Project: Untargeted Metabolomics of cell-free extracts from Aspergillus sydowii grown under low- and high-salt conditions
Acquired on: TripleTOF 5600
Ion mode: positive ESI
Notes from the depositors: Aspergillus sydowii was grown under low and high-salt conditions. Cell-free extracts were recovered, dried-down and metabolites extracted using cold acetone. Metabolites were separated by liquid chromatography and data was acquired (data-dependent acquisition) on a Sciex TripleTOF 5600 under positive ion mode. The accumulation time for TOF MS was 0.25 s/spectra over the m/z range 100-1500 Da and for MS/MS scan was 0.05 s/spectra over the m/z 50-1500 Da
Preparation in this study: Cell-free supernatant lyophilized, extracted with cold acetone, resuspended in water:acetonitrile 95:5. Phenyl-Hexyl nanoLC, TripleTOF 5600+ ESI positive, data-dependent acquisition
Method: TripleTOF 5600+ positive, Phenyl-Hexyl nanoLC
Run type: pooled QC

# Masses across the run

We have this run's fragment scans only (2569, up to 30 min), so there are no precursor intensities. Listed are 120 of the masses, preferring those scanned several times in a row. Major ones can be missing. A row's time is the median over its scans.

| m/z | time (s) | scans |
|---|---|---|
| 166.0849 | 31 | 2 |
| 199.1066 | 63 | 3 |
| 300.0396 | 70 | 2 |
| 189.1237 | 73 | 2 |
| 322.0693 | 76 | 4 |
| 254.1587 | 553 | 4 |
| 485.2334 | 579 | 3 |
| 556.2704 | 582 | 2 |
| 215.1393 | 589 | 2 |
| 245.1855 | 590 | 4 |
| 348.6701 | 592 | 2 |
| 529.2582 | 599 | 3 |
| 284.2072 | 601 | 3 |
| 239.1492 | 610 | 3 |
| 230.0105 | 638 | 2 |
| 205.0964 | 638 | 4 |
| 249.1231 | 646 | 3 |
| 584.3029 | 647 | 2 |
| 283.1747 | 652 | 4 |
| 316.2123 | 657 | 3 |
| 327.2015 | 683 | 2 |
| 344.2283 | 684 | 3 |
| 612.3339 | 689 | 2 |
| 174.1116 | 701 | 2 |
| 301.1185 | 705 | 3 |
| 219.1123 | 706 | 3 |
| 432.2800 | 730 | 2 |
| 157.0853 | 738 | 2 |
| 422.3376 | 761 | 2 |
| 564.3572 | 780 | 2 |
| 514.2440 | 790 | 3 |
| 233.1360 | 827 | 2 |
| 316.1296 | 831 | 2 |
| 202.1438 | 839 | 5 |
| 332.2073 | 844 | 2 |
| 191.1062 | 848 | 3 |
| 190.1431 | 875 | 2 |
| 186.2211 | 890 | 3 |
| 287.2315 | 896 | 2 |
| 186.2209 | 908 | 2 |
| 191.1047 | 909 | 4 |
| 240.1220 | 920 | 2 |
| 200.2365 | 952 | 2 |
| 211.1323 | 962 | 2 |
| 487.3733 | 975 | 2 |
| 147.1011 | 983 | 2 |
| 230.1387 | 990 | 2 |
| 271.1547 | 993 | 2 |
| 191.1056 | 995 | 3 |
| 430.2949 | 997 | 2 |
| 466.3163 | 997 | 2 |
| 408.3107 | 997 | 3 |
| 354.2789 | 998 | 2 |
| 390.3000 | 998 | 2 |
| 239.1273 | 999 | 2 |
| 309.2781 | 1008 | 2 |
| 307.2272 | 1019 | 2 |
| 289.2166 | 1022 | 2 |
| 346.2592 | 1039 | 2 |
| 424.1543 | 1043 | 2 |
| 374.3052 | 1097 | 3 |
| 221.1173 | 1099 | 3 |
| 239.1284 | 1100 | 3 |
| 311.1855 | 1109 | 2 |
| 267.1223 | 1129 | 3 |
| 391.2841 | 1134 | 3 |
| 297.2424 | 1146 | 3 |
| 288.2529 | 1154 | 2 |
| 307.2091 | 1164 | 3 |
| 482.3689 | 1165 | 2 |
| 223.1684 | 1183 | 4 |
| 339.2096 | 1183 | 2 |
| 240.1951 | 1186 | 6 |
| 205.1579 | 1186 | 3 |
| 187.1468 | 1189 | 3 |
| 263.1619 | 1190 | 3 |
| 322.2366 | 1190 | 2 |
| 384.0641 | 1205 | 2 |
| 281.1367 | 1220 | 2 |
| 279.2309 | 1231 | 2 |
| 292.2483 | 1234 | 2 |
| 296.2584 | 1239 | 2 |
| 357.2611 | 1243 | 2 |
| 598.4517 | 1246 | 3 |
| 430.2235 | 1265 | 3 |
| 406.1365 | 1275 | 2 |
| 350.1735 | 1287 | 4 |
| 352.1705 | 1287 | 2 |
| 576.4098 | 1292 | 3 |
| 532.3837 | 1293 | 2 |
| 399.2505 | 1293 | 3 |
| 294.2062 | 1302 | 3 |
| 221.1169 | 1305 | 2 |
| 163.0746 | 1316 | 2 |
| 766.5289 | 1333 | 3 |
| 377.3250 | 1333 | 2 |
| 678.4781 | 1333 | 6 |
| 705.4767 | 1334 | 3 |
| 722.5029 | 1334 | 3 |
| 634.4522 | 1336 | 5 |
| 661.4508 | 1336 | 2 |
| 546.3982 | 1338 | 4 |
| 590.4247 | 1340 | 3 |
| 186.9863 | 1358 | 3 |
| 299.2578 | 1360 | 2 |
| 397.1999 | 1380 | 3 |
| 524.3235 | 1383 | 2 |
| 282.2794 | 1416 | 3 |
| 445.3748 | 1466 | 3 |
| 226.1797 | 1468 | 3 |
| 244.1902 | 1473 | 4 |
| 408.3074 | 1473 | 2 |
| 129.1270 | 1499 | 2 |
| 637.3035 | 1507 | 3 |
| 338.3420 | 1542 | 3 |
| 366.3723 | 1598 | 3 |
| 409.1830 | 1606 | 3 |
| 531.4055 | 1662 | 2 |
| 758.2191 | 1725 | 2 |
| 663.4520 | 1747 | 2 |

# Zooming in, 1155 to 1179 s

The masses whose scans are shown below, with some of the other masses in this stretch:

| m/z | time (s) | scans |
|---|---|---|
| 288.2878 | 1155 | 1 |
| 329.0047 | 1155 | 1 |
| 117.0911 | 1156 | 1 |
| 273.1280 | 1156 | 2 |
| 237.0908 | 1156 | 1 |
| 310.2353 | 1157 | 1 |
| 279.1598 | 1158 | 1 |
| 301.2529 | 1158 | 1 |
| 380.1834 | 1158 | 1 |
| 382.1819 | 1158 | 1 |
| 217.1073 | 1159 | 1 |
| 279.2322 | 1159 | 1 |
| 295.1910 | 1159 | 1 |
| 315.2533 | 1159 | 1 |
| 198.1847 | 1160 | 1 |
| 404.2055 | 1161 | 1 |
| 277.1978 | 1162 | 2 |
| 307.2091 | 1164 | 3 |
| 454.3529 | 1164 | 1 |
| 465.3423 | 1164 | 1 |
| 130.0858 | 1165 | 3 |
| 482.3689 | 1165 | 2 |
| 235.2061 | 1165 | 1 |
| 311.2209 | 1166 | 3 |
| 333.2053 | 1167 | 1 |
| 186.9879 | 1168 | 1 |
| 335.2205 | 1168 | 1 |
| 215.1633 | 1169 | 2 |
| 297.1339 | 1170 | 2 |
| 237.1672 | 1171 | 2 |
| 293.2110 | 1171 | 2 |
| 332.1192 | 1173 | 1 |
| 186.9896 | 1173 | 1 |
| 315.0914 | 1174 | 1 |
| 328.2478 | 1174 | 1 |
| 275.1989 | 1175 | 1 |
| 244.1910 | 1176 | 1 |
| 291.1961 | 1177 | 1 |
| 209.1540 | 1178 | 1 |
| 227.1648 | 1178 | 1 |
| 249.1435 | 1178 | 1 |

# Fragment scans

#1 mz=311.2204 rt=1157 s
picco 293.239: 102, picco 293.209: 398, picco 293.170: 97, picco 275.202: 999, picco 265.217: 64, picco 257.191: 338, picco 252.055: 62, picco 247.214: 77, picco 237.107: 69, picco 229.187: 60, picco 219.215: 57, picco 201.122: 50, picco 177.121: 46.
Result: Likely formula C18H30O4 ([M+H]+, ion C18H31O4+).
Annotated peaks: 257.191: C18H25O+ (3 H2O lost) | 265.217: C17H29O2+ (CH2O2 lost) | 275.202: C18H27O2+ (2 H2O lost) | 293.209: C18H29O3+ (H2O lost)

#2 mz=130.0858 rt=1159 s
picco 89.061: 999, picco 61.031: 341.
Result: The ion is C6H12NO2+.
Annotated peaks: 89.061: C4H9O2+ (C2H3N lost)

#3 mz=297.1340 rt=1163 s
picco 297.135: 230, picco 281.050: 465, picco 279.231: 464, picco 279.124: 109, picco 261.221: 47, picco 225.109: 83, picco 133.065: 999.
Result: Reads as siloxane background ion. A better scan would help confirm this.

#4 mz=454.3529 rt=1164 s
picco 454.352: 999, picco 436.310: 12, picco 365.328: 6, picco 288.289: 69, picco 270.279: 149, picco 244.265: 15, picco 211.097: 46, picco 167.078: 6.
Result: Tentative formulas, best first: C26H48NO5+, score 0.63. Under C26H48NO5+: peaks explained: 288.289 C17H38NO2+, 270.279 C17H36NO+, 244.265 C15H34NO+, 211.097 C11H15O4+.

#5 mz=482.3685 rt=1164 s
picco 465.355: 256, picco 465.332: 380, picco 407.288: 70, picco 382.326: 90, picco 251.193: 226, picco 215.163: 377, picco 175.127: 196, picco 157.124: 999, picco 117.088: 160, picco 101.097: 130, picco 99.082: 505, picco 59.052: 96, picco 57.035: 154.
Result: Likely formula C24H48O8 ([M+NH4]+, ion C24H52NO8+).
Candidates for C24H48O8 [M+NH4]+, with the chance of each: C=CCOCC(C)OCC(C)OCC(C)OCC(C)OCC(C)OCC(C)OCC(C)O (in silico) 17% | C=CCOC(C)COC(C)COC(C)COC(C)COC(C)COC(C)COC(C)CO (in silico) 3% | something else 80%
Annotated peaks: 57.035: C3H5O+ | 99.082: C6H11O+ | 101.097: C6H13O+ | 157.124: C9H17O2+ | 215.163: C12H23O3+

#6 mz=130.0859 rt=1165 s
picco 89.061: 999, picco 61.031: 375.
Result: The ion is C6H12NO2+.
Annotated peaks: 89.061: C4H9O2+ (C2H3N lost)

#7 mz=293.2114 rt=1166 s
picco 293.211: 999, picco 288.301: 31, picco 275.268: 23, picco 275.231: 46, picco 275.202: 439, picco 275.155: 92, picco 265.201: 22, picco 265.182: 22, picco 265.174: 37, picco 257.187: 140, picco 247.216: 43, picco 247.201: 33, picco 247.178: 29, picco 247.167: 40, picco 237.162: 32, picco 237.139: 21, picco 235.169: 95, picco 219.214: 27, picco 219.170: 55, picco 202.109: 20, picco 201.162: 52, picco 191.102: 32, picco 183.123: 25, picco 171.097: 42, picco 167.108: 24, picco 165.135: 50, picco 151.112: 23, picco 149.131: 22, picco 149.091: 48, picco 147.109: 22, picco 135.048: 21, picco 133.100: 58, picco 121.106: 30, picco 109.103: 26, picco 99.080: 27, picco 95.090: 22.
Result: Likely formula C18H28O3 ([M+H]+, ion C18H29O3+).
Annotated peaks: 99.080: C6H11O+ (C12H18O2 lost) | 109.103: C8H13+ (C10H16O3 lost) | 133.100: C10H13+ (C8H16O3 lost) | 149.131: C11H17+ (C7H12O3 lost) | 151.112: C10H15O+ (C8H14O2 lost) | 167.108: C10H15O2+ (C8H14O lost) | 219.214: C16H27+ (C2H2O3 lost) | 235.169: C15H23O2+ (C3H6O lost) | 265.182: C16H25O3+ (C2H4 lost) | 275.202: C18H27O2+ (H2O lost) | 293.211: C18H29O3+ precursor

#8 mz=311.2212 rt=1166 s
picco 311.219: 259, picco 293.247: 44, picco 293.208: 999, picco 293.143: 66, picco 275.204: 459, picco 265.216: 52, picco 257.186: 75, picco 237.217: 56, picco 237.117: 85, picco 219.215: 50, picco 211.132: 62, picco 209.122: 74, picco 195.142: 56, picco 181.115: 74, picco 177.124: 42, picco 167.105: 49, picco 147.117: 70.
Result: Likely formula C18H30O4 ([M+H]+, ion C18H31O4+).

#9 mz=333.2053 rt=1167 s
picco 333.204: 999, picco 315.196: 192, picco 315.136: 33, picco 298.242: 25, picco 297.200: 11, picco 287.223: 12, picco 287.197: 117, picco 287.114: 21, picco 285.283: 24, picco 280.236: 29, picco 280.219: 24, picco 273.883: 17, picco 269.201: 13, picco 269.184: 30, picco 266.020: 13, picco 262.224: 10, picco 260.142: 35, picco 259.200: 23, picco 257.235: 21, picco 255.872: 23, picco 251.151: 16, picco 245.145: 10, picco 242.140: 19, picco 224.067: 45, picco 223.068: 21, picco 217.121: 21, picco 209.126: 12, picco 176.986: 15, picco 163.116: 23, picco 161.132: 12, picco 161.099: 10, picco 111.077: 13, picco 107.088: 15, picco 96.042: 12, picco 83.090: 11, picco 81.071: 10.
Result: The ion is C18H30NaO4+. This ion alone may not settle the call.

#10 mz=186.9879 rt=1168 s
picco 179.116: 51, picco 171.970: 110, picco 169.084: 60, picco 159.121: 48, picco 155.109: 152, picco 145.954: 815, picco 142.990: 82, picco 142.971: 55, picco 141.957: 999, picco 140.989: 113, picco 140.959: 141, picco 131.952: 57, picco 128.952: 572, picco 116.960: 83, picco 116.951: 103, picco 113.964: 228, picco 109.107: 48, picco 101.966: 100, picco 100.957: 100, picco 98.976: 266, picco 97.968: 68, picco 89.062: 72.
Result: Reads as inorganic or metal-containing ion.

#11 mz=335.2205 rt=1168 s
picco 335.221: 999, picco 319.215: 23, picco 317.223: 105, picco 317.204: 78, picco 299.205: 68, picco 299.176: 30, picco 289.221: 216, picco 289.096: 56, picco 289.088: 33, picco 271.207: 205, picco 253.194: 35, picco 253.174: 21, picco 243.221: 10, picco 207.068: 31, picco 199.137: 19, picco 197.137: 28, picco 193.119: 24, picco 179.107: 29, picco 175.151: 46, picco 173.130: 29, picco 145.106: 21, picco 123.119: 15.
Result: Likely formula C20H30O4 ([M+H]+, ion C20H31O4+).

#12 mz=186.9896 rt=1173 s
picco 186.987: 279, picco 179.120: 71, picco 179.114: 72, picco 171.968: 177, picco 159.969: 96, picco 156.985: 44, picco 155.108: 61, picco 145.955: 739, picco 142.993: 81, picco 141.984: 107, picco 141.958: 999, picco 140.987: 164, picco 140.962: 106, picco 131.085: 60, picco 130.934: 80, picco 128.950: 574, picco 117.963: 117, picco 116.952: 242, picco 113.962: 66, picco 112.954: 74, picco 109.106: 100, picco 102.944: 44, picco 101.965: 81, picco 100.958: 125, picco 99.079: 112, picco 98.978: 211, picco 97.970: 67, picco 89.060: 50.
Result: Reads as inorganic or metal-containing ion.

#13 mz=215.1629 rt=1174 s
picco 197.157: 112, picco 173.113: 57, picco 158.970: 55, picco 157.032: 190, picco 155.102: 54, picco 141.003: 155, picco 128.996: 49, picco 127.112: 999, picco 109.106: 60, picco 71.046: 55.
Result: Likely formula C12H22O3 ([M+H]+, ion C12H23O3+). A better scan would help confirm this.
Annotated peaks: 127.112: C8H15O+ (C4H8O2 lost)

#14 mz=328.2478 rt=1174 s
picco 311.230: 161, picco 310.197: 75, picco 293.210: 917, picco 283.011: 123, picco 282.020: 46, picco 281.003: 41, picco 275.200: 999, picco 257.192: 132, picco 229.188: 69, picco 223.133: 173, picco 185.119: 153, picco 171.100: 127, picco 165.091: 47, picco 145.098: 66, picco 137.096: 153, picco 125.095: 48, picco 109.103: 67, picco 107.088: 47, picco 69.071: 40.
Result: Best ion formula, uncertain: C18H34NO4+.
Annotated peaks: 69.071: C5H9+ | 109.103: C8H13+ | 125.095: C8H13O+ | 137.096: C9H13O+ (C9H21NO3 lost) | 165.091: C10H13O2+ | 185.119: C10H17O3+ (C8H17NO lost) | 257.192: C18H25O+ | 275.200: C18H27O2+ (2 H2O + NH3 lost) | 293.210: C18H29O3+ (H2O + NH3 lost)

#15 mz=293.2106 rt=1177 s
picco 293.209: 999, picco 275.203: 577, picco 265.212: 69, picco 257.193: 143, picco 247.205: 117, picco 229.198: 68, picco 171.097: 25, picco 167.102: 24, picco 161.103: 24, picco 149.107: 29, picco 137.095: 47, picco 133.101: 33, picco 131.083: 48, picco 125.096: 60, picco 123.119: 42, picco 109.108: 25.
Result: Likely formula C18H28O3 ([M+H]+, ion C18H29O3+).
Annotated peaks: 125.096: C8H13O+ (C10H16O2 lost) | 133.101: C10H13+ (C8H16O3 lost) | 137.095: C9H13O+ (C9H16O2 lost) | 247.205: C17H27O+ (CH2O2 lost) | 257.193: C18H25O+ (2 H2O lost) | 275.203: C18H27O2+ (H2O lost) | 293.209: C18H29O3+ precursor

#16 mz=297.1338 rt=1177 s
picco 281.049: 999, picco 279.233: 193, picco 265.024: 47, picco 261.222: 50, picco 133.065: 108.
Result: Reads as siloxane background ion.

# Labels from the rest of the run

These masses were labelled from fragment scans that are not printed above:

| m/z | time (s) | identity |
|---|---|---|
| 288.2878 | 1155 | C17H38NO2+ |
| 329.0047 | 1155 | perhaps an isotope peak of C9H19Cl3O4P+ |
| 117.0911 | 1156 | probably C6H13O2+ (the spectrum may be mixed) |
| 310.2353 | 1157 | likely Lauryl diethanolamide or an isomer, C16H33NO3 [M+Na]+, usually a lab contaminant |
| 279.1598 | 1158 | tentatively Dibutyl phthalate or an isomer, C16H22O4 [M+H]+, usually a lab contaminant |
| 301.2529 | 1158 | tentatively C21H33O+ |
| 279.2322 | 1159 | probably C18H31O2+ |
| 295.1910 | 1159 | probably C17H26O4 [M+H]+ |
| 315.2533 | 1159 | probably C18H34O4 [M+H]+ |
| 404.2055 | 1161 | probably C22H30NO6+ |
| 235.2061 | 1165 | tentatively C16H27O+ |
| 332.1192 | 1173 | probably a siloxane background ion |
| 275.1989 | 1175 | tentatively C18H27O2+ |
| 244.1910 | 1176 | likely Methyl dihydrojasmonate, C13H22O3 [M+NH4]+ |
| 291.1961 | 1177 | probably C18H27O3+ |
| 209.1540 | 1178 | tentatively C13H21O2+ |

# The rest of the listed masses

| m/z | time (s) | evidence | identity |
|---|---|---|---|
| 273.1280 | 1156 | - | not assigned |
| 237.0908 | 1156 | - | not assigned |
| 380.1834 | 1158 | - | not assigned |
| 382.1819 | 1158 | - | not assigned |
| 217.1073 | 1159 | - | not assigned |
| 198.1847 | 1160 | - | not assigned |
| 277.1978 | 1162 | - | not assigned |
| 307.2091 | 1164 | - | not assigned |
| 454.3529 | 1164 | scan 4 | not assigned |
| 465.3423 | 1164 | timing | probably [M+H]+ of the molecule that gives 482.3689 (C24H48O8) |
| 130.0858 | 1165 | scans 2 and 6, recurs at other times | C6H12NO2+ (perhaps background, or a peak's tail) |
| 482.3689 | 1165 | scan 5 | probably C24H48O8 [M+NH4]+ |
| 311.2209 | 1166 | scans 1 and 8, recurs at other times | probably C18H30O4 [M+H]+ (perhaps background, or a peak's tail) |
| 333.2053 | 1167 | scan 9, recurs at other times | probably C18H30NaO4+ (perhaps background, or a peak's tail) |
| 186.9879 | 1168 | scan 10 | probably an inorganic or metal-containing ion |
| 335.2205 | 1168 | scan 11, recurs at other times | probably C20H30O4 [M+H]+ (perhaps background, or a peak's tail) |
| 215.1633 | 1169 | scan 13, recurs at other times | probably C12H22O3 [M+H]+ (perhaps background, or a peak's tail) |
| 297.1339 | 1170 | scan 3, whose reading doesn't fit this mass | not assigned |
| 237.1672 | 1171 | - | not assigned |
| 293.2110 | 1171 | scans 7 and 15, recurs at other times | probably C18H28O3 [M+H]+ (perhaps background, or a peak's tail) |
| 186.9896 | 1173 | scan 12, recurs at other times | probably an inorganic or metal-containing ion (perhaps background, or a peak's tail) |
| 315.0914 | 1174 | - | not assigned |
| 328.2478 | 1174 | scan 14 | tentatively C18H34NO4+ |
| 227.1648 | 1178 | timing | probably [M+H]+ of the molecule that gives 244.1910 (likely Methyl dihydrojasmonate) |
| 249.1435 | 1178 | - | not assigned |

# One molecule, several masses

- At 1165 s, 2 masses probably come from one molecule, C24H48O8: 482.3689 [M+NH4]+ and 465.3423 [M+H]+.
- At 1176 s, 2 masses probably come from one molecule, likely Methyl dihydrojasmonate (C13H22O3): 244.1910 [M+NH4]+ and 227.1648 [M+H]+.